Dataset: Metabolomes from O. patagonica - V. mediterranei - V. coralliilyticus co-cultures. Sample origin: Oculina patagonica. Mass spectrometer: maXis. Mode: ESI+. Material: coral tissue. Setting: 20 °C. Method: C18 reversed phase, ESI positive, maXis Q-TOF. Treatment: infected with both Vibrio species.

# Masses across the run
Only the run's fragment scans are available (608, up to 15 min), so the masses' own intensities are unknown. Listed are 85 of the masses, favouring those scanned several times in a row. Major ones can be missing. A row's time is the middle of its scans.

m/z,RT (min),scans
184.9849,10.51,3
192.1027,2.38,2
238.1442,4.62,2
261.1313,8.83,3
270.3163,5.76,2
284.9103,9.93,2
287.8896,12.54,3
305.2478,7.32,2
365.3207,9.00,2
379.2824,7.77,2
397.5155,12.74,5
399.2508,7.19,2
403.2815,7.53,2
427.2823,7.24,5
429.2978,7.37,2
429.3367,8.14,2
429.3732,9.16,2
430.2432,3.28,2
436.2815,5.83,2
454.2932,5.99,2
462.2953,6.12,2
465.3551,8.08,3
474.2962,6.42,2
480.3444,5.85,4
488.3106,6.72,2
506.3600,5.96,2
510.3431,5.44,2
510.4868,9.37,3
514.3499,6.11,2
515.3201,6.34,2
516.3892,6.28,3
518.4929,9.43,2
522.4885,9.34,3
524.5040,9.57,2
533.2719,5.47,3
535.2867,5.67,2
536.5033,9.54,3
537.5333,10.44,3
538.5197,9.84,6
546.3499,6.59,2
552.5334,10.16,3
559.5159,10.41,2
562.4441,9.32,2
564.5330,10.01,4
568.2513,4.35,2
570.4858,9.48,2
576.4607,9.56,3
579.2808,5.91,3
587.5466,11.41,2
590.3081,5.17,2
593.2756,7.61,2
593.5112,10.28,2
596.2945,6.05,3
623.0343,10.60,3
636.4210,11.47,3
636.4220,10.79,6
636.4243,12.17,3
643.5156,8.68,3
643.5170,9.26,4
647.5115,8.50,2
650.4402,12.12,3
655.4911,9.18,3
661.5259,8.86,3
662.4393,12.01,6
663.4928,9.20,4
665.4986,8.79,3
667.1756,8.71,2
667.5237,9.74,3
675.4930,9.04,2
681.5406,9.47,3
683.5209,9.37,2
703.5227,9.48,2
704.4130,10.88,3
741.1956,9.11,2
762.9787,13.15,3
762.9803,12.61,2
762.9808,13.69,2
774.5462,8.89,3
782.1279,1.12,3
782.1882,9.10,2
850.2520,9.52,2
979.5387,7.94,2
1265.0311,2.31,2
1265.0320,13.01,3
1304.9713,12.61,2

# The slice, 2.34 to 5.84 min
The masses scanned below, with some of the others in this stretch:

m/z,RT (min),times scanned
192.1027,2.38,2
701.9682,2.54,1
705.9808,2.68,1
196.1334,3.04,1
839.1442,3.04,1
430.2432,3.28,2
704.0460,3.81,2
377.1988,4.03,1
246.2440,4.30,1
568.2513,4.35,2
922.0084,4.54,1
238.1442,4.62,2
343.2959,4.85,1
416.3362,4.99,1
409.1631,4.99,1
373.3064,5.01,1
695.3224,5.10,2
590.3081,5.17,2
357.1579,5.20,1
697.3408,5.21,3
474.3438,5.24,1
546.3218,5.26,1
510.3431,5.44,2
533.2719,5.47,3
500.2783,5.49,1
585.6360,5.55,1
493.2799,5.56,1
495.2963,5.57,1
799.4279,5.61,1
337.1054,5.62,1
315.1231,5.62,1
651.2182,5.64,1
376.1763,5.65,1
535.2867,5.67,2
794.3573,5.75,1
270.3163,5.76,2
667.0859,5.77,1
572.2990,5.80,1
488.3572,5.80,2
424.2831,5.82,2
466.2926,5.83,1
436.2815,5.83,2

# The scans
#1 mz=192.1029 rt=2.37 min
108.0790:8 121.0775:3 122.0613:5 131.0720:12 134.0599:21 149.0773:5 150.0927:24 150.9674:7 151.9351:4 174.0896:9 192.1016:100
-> Ion formula C11H14NO2+; adduct and structure open.
Peak assignments:
- 192.1016 precursor
- 150.0927 C9H12NO+ (loss of C2H2O)
- 134.0599 C8H8NO+ (loss of C3H6O)
- 122.0613 C7H8NO+ (loss of C4H6O)

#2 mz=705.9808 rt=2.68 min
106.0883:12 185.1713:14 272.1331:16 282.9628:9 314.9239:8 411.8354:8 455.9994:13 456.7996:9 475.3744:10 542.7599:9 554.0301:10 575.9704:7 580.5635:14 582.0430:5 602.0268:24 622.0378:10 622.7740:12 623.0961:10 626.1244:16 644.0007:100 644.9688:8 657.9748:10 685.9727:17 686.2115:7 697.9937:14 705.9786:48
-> Mass differences fit HF to 685.9727. Tentative formulas, best first: C19H22FKNO20S2+ 1.00. If right, neutral C19H22FNO20S2, [M+K]+. Under C19H22FKNO20S2+: assigned ions: 685.9727 C19H21KNO20S2+, 644.0007 C18H20FKNO19S+, 622.0378 C18H21FNO20S+, 411.8354 C3FKNO15S2+. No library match.

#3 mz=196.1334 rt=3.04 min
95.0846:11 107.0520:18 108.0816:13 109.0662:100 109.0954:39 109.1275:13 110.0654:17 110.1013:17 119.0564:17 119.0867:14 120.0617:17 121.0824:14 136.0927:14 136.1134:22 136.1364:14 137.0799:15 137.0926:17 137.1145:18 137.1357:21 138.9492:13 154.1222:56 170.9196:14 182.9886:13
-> Ion formula C11H18NO2+; adduct and structure open. Some main peaks are unassigned, so the spectrum may be mixed.

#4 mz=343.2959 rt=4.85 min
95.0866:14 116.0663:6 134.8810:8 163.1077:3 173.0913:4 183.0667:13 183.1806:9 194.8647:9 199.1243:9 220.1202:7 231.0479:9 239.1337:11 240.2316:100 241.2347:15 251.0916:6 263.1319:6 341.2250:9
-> Ion formula C19H39N2O3+; adduct and structure open. Class: Carboxylic acids and derivatives.
Peak assignments:
- 240.2316 C15H30NO+
- 95.0866 C7H11+

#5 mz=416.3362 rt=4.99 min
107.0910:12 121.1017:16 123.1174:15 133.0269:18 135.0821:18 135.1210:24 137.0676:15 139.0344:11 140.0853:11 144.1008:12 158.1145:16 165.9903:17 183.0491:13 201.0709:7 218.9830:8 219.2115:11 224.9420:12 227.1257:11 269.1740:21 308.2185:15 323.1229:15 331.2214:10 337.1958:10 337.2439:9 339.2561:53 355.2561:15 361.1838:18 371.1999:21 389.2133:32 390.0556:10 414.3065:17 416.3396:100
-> Fragments with one fitting formula: 123.1174 C9H15+, 121.1017 C9H13+. No confident formula. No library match.

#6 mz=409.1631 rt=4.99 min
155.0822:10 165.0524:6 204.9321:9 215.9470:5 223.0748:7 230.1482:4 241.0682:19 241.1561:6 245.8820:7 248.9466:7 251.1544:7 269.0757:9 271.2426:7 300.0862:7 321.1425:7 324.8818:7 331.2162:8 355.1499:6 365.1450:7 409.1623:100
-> Ion formula C22H26NaO6+; adduct and structure open. Another ion of the same compound would help confirm this.

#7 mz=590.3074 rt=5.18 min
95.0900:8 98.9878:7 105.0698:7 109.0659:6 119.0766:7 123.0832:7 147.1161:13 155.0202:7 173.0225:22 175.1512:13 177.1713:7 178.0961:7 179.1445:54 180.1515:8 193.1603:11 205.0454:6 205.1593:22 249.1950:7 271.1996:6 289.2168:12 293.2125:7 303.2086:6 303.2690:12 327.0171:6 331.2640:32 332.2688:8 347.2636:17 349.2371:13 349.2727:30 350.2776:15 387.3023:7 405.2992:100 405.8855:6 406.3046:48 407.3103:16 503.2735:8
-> A weak lead: PS 22:3, C28H48NO10P, [M+H]+.
Peak assignments:
- 405.2992 C25H41O4+
- 387.3023 C22H44O3P+
- 349.2727 C22H37O3+
- 349.2371 C21H33O4+
- 331.2640 C22H35O2+
- 303.2690 C21H35O+
- 293.2125 C18H29O3+
- 289.2168 C19H29O2+
- 205.1593 C14H21O+
- 193.1603 C13H21O+
- 179.1445 C12H19O+
- 147.1161 C11H15+
- 109.0659 C7H9O+
- 105.0698 C8H9+

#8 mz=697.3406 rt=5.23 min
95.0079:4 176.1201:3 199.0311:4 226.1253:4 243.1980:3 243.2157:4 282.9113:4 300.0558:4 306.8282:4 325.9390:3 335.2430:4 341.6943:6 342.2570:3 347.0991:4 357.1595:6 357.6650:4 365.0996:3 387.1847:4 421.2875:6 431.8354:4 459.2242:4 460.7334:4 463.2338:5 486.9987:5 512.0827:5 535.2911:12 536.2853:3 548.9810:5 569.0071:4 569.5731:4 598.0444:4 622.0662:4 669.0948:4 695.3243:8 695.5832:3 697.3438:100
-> Tentative composition C33H54NaO14+.

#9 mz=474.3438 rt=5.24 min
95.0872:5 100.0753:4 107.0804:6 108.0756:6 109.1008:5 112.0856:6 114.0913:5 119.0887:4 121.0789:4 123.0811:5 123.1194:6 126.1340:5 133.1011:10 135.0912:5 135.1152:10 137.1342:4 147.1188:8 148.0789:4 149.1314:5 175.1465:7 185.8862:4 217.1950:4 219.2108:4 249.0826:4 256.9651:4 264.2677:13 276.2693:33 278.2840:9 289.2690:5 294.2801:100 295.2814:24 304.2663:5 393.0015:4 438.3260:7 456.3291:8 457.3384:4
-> Tentative composition C25H48NO7+.
Peak assignments:
- 456.3291 C25H46NO6+ (loss of H2O)
- 294.2801 C19H36NO+
- 278.2840 C19H36N+
- 276.2693 C19H34N+
- 264.2677 C18H34N+
- 149.1314 C11H17+
- 133.1011 C10H13+
- 123.0811 C8H11O+
- 114.0913 C6H12NO+
- 109.1008 C8H13+
- 100.0753 C5H10NO+

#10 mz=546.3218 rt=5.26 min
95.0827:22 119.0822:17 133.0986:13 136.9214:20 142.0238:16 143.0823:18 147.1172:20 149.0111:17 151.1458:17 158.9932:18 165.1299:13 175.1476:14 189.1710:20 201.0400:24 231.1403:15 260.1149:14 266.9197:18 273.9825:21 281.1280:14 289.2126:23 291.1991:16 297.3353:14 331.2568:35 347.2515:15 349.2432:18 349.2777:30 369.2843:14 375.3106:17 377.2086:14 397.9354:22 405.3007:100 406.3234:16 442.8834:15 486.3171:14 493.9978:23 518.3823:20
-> Mass differences fit C2H8NO4P to 405.3007. Fragments with one fitting formula: 147.1172 C11H15+. No confident formula. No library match.

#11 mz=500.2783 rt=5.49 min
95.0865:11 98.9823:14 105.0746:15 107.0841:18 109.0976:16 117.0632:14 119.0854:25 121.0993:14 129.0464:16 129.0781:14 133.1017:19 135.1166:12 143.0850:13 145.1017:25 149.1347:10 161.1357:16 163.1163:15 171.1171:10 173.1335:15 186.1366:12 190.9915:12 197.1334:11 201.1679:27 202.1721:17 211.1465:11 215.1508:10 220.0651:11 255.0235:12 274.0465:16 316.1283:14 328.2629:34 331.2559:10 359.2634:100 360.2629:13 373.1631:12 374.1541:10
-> Ion formula C25H43NO7P+; adduct and structure open.

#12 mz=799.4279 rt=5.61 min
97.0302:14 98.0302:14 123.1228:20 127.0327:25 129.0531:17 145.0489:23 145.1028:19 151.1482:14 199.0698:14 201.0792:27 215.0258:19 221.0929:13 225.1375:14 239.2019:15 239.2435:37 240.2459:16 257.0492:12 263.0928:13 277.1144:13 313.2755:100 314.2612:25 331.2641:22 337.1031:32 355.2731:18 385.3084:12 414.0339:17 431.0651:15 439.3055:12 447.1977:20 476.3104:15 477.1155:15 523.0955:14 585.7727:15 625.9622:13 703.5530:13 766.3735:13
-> Fragments with one fitting formula: 151.1482 C11H19+. No confident formula. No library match.

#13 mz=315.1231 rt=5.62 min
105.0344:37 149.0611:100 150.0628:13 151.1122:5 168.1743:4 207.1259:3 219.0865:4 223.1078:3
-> Likely Diethylene glycol dibenzoate, O=C(OCCOCCOC(=O)c1ccccc1)c1ccccc1 (C18H18O5, [M+H]+). A better scan would help confirm this.
Peak assignments:
- 151.1122 C10H15O+
- 149.0611 C9H9O2+ (piece *CCOC(=O)c1ccccc1)
- 105.0344 C7H5O+ benzoyl
Candidates for C18H18O5 [M+H]+, with the chance of each:
- Diethylene glycol dibenzoate, O=C(OCCOCCOC(=O)c1ccccc1)c1ccccc1: 0.87
- none of these: 0.13

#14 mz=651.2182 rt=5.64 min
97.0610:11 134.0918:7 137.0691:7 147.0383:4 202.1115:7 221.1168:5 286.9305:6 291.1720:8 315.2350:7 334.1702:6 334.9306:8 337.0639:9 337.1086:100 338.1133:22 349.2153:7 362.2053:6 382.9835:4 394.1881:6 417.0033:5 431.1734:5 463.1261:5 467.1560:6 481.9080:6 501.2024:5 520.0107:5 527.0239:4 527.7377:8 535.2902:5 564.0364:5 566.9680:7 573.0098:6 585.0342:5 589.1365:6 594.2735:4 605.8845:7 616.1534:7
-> Elutes with scan 13, and the two masses fit one molecule, C18H18O5, as [M+H]+ there and [2M+Na]+ here. Likely Diethylene glycol dibenzoate, O=C(OCCOCCOC(=O)c1ccccc1)c1ccccc1 (C18H18O5, [2M+Na]+). Another ion of the same compound would help confirm this.
Peak assignments:
- 431.1734 C23H27O8+
- 291.1720 C19H24NaO+

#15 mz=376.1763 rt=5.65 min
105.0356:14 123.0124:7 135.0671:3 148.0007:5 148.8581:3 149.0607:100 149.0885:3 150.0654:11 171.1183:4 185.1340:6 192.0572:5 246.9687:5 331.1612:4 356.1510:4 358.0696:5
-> C20H22O6, seen as [M+NH4]+; assigned to Triethylene glycol dibenzoate, O=C(OCCOCCOCCOC(=O)c1ccccc1)c1ccccc1. Class: Benzene and substituted derivatives.
Peak assignments:
- 185.1340 C14H17+
- 171.1183 C13H15+
- 149.0607 C9H9O2+ (piece *CCOC(=O)c1ccccc1)
Candidates for C20H22O6 [M+NH4]+, with the chance of each:
- Triethylene glycol dibenzoate, O=C(OCCOCCOCCOC(=O)c1ccccc1)c1ccccc1: 0.93
- none of these: 0.07

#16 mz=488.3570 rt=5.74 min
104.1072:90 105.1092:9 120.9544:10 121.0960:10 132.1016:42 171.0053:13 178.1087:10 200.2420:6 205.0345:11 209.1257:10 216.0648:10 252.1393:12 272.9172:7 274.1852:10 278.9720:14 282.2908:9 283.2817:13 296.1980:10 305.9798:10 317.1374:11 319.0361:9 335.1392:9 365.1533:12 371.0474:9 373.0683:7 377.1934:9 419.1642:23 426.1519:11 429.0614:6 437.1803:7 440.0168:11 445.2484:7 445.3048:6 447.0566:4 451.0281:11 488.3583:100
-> Ion C26H50NO7+, likely [M+H]+ of C26H49NO7; structure open.
Peak assignments:
- 488.3583 precursor
- 252.1393 C17H18NO+
- 205.0345 C7H9O7+
- 178.1087 C7H16NO4+
- 132.1016 C6H14NO2+
- 104.1072 C5H14NO+
Candidates for C26H49NO7 [M+H]+, with the chance of each:
- CCCCCCC=CCCCCCCCC(=O)OCC(O)COC(OCC[N+](C)(C)C)C(=O)[O-]: 0.38
- none of these: 0.62

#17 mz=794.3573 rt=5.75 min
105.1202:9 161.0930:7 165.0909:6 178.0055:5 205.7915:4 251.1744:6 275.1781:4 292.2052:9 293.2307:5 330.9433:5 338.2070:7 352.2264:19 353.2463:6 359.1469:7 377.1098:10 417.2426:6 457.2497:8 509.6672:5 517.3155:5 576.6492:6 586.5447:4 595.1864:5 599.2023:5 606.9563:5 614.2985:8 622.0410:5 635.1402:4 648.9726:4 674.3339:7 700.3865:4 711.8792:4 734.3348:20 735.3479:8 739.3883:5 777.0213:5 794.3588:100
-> Mass differences fit C2H4O2 to 734.3348, C6H12O6 to 614.2985. No confident formula. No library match.

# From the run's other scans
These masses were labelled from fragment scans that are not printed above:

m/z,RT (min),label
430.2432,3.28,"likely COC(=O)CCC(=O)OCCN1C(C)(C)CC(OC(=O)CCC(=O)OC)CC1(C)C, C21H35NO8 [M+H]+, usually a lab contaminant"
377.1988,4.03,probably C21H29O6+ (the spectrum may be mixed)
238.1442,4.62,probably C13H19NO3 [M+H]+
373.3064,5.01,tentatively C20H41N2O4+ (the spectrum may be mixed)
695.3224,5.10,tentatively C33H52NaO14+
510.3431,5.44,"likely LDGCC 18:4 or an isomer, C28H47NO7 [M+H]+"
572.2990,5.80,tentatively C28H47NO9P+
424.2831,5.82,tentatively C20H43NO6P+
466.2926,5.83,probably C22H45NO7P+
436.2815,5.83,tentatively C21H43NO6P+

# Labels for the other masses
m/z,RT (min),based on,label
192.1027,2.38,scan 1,C11H14NO2+
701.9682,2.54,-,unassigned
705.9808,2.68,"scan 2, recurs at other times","unassigned (perhaps background, or a peak's tail)"
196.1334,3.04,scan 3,probably C11H18NO2+ (the spectrum may be mixed)
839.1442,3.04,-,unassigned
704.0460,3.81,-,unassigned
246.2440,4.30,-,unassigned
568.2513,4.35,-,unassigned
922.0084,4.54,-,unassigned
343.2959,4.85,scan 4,C19H39N2O3+
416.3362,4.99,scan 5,unassigned
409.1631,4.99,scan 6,probably C22H26NaO6+
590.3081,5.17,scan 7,"tentatively PS 22:3, C28H48NO10P [M+H]+"
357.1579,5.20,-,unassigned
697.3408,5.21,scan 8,tentatively C33H54NaO14+
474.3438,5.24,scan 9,tentatively C25H48NO7+
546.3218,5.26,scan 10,unassigned
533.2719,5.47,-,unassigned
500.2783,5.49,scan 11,probably C25H43NO7P+
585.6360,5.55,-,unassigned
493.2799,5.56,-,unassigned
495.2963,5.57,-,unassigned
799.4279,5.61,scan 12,unassigned
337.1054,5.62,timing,"probably [M+Na]+ of the molecule that gives 315.1231 (likely Diethylene glycol dibenzoate), usually a lab contaminant"
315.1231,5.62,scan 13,"likely Diethylene glycol dibenzoate, C18H18O5 [M+H]+, usually a lab contaminant"
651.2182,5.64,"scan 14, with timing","probably [2M+Na]+ of the molecule that gives 315.1231 (likely Diethylene glycol dibenzoate), usually a lab contaminant"
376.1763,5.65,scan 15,"Triethylene glycol dibenzoate, C20H22O6 [M+NH4]+, usually a lab contaminant"
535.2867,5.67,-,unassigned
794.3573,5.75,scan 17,unassigned
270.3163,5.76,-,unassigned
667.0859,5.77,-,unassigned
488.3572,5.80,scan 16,probably C26H49NO7 [M+H]+

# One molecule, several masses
- At 5.62 min, 3 masses probably come from one molecule, likely Diethylene glycol dibenzoate (C18H18O5), usually a lab contaminant: 315.1231 [M+H]+, 337.1054 [M+Na]+ and 651.2182 [2M+Na]+.